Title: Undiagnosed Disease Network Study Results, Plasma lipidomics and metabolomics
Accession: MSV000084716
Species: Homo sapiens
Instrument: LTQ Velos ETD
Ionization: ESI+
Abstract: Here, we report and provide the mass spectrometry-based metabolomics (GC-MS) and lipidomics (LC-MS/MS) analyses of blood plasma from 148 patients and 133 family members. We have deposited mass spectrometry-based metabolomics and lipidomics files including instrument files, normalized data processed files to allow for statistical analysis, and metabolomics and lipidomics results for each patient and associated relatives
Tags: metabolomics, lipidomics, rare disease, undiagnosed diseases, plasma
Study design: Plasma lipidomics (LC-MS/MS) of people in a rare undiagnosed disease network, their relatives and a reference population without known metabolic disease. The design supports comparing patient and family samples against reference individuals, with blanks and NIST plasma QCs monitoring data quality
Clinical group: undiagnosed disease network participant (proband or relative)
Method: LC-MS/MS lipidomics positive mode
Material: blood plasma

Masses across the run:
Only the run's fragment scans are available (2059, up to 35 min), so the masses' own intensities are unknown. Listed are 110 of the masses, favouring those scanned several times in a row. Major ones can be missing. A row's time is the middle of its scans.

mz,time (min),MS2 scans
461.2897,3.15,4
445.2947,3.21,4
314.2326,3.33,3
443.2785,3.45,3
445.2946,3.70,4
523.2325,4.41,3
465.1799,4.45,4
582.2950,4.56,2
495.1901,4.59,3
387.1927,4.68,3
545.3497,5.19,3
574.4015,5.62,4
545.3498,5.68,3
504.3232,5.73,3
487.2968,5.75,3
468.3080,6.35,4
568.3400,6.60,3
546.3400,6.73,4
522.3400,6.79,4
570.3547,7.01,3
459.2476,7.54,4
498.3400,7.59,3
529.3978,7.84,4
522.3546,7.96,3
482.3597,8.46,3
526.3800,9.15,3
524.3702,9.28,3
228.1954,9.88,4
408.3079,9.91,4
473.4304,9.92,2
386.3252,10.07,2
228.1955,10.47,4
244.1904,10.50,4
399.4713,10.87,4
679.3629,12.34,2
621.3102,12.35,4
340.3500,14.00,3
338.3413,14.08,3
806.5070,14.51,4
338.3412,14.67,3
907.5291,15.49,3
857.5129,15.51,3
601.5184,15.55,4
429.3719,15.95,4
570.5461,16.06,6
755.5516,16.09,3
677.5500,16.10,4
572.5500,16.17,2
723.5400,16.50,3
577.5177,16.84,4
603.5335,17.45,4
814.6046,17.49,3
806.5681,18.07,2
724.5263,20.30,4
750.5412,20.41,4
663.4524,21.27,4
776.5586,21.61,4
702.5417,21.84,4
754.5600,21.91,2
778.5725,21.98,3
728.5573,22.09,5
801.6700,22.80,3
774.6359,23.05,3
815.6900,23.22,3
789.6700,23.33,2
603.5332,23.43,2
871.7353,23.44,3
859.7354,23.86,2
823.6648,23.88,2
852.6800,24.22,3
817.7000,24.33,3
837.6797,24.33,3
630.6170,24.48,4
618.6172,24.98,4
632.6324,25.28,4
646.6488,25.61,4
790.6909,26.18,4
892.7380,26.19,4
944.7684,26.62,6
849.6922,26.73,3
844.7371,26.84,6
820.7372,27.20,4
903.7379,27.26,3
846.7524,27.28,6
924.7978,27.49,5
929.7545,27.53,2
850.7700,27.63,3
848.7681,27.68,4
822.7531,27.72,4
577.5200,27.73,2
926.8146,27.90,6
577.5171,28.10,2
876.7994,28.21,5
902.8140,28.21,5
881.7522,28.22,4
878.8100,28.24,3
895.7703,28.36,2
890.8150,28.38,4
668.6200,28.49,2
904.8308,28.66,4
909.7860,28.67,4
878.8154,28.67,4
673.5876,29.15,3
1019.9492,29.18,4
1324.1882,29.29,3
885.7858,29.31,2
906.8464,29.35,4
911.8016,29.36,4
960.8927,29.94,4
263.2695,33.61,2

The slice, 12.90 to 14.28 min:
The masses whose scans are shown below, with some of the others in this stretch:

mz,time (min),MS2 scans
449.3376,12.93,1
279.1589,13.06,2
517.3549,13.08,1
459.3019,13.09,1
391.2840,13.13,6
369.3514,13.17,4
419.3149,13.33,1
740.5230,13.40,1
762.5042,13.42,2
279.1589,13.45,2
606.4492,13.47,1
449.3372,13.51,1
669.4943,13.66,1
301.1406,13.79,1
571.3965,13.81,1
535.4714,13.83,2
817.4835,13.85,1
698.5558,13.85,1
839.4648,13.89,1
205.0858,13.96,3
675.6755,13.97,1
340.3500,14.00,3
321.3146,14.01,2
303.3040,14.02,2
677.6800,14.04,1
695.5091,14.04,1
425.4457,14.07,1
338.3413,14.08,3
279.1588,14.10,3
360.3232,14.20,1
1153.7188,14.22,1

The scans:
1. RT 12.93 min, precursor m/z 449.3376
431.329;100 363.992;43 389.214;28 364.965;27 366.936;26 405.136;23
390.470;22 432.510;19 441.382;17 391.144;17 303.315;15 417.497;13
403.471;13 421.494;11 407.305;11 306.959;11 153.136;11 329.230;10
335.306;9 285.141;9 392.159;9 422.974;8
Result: Ion formula probably C26H45N2O4+. A better scan would help confirm this. Much of the strong signal is not assigned to this ion.

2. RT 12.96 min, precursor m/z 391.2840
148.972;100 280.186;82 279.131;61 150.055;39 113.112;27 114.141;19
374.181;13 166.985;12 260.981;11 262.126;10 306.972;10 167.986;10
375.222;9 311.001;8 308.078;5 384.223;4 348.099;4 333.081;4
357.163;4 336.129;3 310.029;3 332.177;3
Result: Ion formula probably C24H39O4+. A better scan would help confirm this. Much of the strong signal is not assigned to this ion.

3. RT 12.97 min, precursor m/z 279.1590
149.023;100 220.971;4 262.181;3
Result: Ion C16H23O4+, likely [M+H]+ of C16H22O4; structure open. (p = 0.77). Class: Benzene and substituted derivatives.
Ranked candidates for C16H22O4 [M+H]+: Dibutyl phthalate, CCCCOC(=O)c1ccccc1C(=O)OCCCC 0.27 | Diisobutyl phthalate, CC(C)COC(=O)c1ccccc1C(=O)OCC(C)C 0.06 | Octyl hydrogen phthalate, CCCCCCCCOC(=O)c1ccccc1C(=O)O 0.05 | other 0.62

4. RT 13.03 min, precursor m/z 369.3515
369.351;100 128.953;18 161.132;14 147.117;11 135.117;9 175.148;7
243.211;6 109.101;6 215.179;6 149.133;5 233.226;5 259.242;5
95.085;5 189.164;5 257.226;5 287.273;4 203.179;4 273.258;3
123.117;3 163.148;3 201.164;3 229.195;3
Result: Tentatively Cholesterol, CC(C)CCCC(C)C1CCC2C3CC=C4CC(O)CCC4(C)C3CCC12C (C27H46O, [M+H-H2O]+). (p = 0.61). Class: Steroids and steroid derivatives.
Ranked candidates for C27H46O [M+H-H2O]+: Cholesterol, CC(C)CCCC(C)C1CCC2C3CC=C4CC(O)CCC4(C)C3CCC12C 0.61 | other 0.39

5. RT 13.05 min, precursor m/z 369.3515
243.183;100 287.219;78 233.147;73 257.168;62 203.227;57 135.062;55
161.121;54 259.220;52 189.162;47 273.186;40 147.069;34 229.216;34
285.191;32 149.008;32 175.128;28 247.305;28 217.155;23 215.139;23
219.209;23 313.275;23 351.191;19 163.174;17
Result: Composition C27H45+; not identified further. A better scan would help confirm this. Much of the strong signal is not assigned to this ion.

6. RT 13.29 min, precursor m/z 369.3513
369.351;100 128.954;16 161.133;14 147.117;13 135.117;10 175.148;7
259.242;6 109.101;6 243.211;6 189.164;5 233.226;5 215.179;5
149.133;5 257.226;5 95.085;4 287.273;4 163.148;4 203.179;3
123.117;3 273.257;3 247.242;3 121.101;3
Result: Tentatively Cholesterol, CC(C)CCCC(C)C1CCC2C3CC=C4CC(O)CCC4(C)C3CCC12C (C27H46O, [M+H-H2O]+). (p = 0.61). Class: Steroids and steroid derivatives.
Ranked candidates for C27H46O [M+H-H2O]+: Cholesterol, CC(C)CCCC(C)C1CCC2C3CC=C4CC(O)CCC4(C)C3CCC12C 0.61 | other 0.39

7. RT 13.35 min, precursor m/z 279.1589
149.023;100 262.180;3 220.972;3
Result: Ion C16H23O4+, likely [M+H]+ of C16H22O4; structure open. (p = 0.97) Class: Benzene and substituted derivatives.

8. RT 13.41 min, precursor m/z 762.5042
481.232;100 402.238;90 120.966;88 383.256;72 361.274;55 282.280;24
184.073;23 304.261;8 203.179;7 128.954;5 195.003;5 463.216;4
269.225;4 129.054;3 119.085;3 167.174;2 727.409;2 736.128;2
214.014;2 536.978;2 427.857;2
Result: Ion formula probably C43H73NO8P+. (p = 0.58).
Ranked candidates for C43H72NO8P [M+H]+: CCC=CCC=CCC=CCCCCCCCC(=O)NCCOP(=O)(O)OCC(O)COC(=O)CCCC=CCC=CCC=CCC=CCCCCC 0.15 | CCC=CCC=CCC=CCC=CCCCCCCC(=O)OCC(O)COP(=O)(O)OCCNC(=O)CCCCCCCC=CCC=CCC=CCC 0.06 | CCCCCC=CCC=CCC=CCC=CCCCC(=O)OCC(O)COP(=O)(O)OCCNC(=O)CCCCC=CCC=CCC=CCCCCC 0.05 | other 0.74

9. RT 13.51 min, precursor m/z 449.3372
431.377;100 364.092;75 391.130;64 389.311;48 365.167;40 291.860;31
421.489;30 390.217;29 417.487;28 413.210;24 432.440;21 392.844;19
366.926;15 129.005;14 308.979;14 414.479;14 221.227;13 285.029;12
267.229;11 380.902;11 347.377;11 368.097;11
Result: Ion formula probably C26H45N2O4+. A better scan would help confirm this. Much of the strong signal is not assigned to this ion.

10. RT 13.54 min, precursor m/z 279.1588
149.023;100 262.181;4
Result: Ion C16H23O4+, likely [M+H]+ of C16H22O4; structure open. (p = 0.91) Class: Benzene and substituted derivatives. A better scan would help confirm this.

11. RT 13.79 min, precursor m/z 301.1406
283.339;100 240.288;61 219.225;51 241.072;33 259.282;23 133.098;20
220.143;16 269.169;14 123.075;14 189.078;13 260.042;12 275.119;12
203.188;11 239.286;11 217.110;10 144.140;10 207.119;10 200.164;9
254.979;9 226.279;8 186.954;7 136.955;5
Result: Ion formula probably C16H22NaO4+. A better scan would help confirm this. Much of the strong signal is not assigned to this ion.

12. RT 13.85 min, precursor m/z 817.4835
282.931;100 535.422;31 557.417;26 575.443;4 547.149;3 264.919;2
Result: Ion formula probably C40H75NaO13P+. A better scan would help confirm this. Much of the strong signal is not assigned to this ion.

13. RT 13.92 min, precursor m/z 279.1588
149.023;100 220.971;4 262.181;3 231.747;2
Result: Ion C16H23O4+, likely [M+H]+ of C16H22O4; structure open. (p = 0.98) Class: Benzene and substituted derivatives.

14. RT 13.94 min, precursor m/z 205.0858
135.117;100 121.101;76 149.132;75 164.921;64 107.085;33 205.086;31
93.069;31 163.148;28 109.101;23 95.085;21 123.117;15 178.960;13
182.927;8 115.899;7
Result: Composition C12H13O3+; not identified further. A better scan would help confirm this.

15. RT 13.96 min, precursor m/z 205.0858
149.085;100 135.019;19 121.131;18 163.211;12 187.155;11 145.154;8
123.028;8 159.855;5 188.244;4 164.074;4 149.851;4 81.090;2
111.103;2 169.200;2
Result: Ion formula probably C12H13O3+. A better scan would help confirm this. Much of the strong signal is not assigned to this ion.

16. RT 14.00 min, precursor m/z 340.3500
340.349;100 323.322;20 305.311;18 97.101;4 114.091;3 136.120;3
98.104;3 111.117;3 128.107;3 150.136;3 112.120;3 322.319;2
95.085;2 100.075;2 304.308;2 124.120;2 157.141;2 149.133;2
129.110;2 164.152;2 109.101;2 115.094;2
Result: Small ions: 128.107 C7H14NO+, 114.091 C6H12NO+, 111.117 C8H15+, 97.101 C7H13+, 95.085 C7H11+. Formula: undetermined. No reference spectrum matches.

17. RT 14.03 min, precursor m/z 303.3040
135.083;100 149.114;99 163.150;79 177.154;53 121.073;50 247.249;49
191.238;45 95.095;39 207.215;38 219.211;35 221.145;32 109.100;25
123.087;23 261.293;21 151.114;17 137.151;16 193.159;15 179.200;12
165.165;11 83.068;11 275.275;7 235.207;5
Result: Composition C22H39+; not identified further. A better scan would help confirm this. Much of the strong signal is not assigned to this ion.

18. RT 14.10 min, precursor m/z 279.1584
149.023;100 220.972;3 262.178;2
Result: Ion C16H23O4+, likely [M+H]+ of C16H22O4; structure open. (p = 0.98) Class: Benzene and substituted derivatives.

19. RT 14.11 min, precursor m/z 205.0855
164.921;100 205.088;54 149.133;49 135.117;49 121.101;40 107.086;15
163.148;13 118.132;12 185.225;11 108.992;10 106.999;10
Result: Ion formula probably C12H13O3+. A better scan would help confirm this.

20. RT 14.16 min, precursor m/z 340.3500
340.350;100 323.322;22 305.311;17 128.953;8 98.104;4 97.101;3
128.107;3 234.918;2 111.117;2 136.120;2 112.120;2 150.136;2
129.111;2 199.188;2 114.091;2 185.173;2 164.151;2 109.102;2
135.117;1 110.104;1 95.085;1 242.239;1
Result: Small ions: 128.107 C7H14NO+, 114.091 C6H12NO+, 111.117 C8H15+, 109.102 C8H13+, 97.101 C7H13+. Formula: undetermined. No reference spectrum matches.

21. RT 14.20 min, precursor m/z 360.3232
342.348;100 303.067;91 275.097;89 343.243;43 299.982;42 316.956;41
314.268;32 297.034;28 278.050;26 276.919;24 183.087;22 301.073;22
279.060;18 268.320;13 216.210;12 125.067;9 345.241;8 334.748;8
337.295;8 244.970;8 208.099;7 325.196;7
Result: Ion formula probably C22H43NNaO+. This ion alone may not settle the call. Much of the strong signal is not assigned to this ion.

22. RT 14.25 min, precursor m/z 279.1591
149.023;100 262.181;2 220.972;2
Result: Ion formula probably C16H23O4+. (p = 0.78). Class: Benzene and substituted derivatives.
Ranked candidates for C16H22O4 [M+H]+: Dibutyl phthalate, CCCCOC(=O)c1ccccc1C(=O)OCCCC 0.27 | Octyl hydrogen phthalate, CCCCCCCCOC(=O)c1ccccc1C(=O)O 0.04 | Diisobutyl phthalate, CC(C)COC(=O)c1ccccc1C(=O)OCC(C)C 0.03 | other 0.66

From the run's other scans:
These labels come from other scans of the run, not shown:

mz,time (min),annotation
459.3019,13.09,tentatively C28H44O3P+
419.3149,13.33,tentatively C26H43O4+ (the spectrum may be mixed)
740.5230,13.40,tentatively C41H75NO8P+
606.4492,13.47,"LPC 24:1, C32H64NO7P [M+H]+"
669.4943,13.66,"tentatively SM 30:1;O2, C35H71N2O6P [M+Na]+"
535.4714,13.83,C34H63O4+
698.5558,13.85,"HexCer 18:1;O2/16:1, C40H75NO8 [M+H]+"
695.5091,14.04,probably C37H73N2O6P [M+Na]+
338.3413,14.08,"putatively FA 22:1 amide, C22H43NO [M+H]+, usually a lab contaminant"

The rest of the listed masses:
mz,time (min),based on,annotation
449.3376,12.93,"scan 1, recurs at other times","tentatively C26H45N2O4+ (the spectrum may be mixed) (perhaps background, or a peak's tail)"
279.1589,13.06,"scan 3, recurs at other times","probably C16H22O4 [M+H]+ (perhaps background, or a peak's tail)"
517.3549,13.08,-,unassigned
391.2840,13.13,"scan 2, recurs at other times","tentatively C24H39O4+ (the spectrum may be mixed) (perhaps background, or a peak's tail)"
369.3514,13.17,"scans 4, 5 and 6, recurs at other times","tentatively Cholesterol, C27H46O [M+H-H2O]+ (perhaps background, or a peak's tail)"
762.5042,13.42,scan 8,tentatively C43H73NO8P+
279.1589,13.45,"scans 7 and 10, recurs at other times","probably C16H22O4 [M+H]+ (perhaps background, or a peak's tail)"
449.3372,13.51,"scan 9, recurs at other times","tentatively C26H45N2O4+ (the spectrum may be mixed) (perhaps background, or a peak's tail)"
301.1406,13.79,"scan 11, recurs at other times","tentatively C16H22NaO4+ (the spectrum may be mixed) (perhaps background, or a peak's tail)"
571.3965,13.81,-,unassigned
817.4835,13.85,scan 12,tentatively C40H75NaO13P+ (the spectrum may be mixed)
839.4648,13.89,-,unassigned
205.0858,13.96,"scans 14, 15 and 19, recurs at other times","probably C12H13O3+ (perhaps background, or a peak's tail)"
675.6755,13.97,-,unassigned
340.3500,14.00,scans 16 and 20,unassigned
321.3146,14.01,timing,"probably [M+H-NH3]+ of the molecule that gives 338.3413 (putatively FA 22:1 amide), usually a lab contaminant"
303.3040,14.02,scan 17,probably C22H39+ (the spectrum may be mixed)
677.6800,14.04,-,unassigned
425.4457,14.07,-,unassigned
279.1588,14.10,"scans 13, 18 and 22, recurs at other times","probably C16H22O4 [M+H]+ (perhaps background, or a peak's tail)"
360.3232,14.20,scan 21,tentatively C22H43NNaO+ (the spectrum may be mixed)
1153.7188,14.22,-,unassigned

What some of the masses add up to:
- At 14.08 min, 2 masses probably come from one molecule, putatively FA 22:1 amide (C22H43NO), usually a lab contaminant: 338.3413 [M+H]+ and 321.3146 [M+H-NH3]+.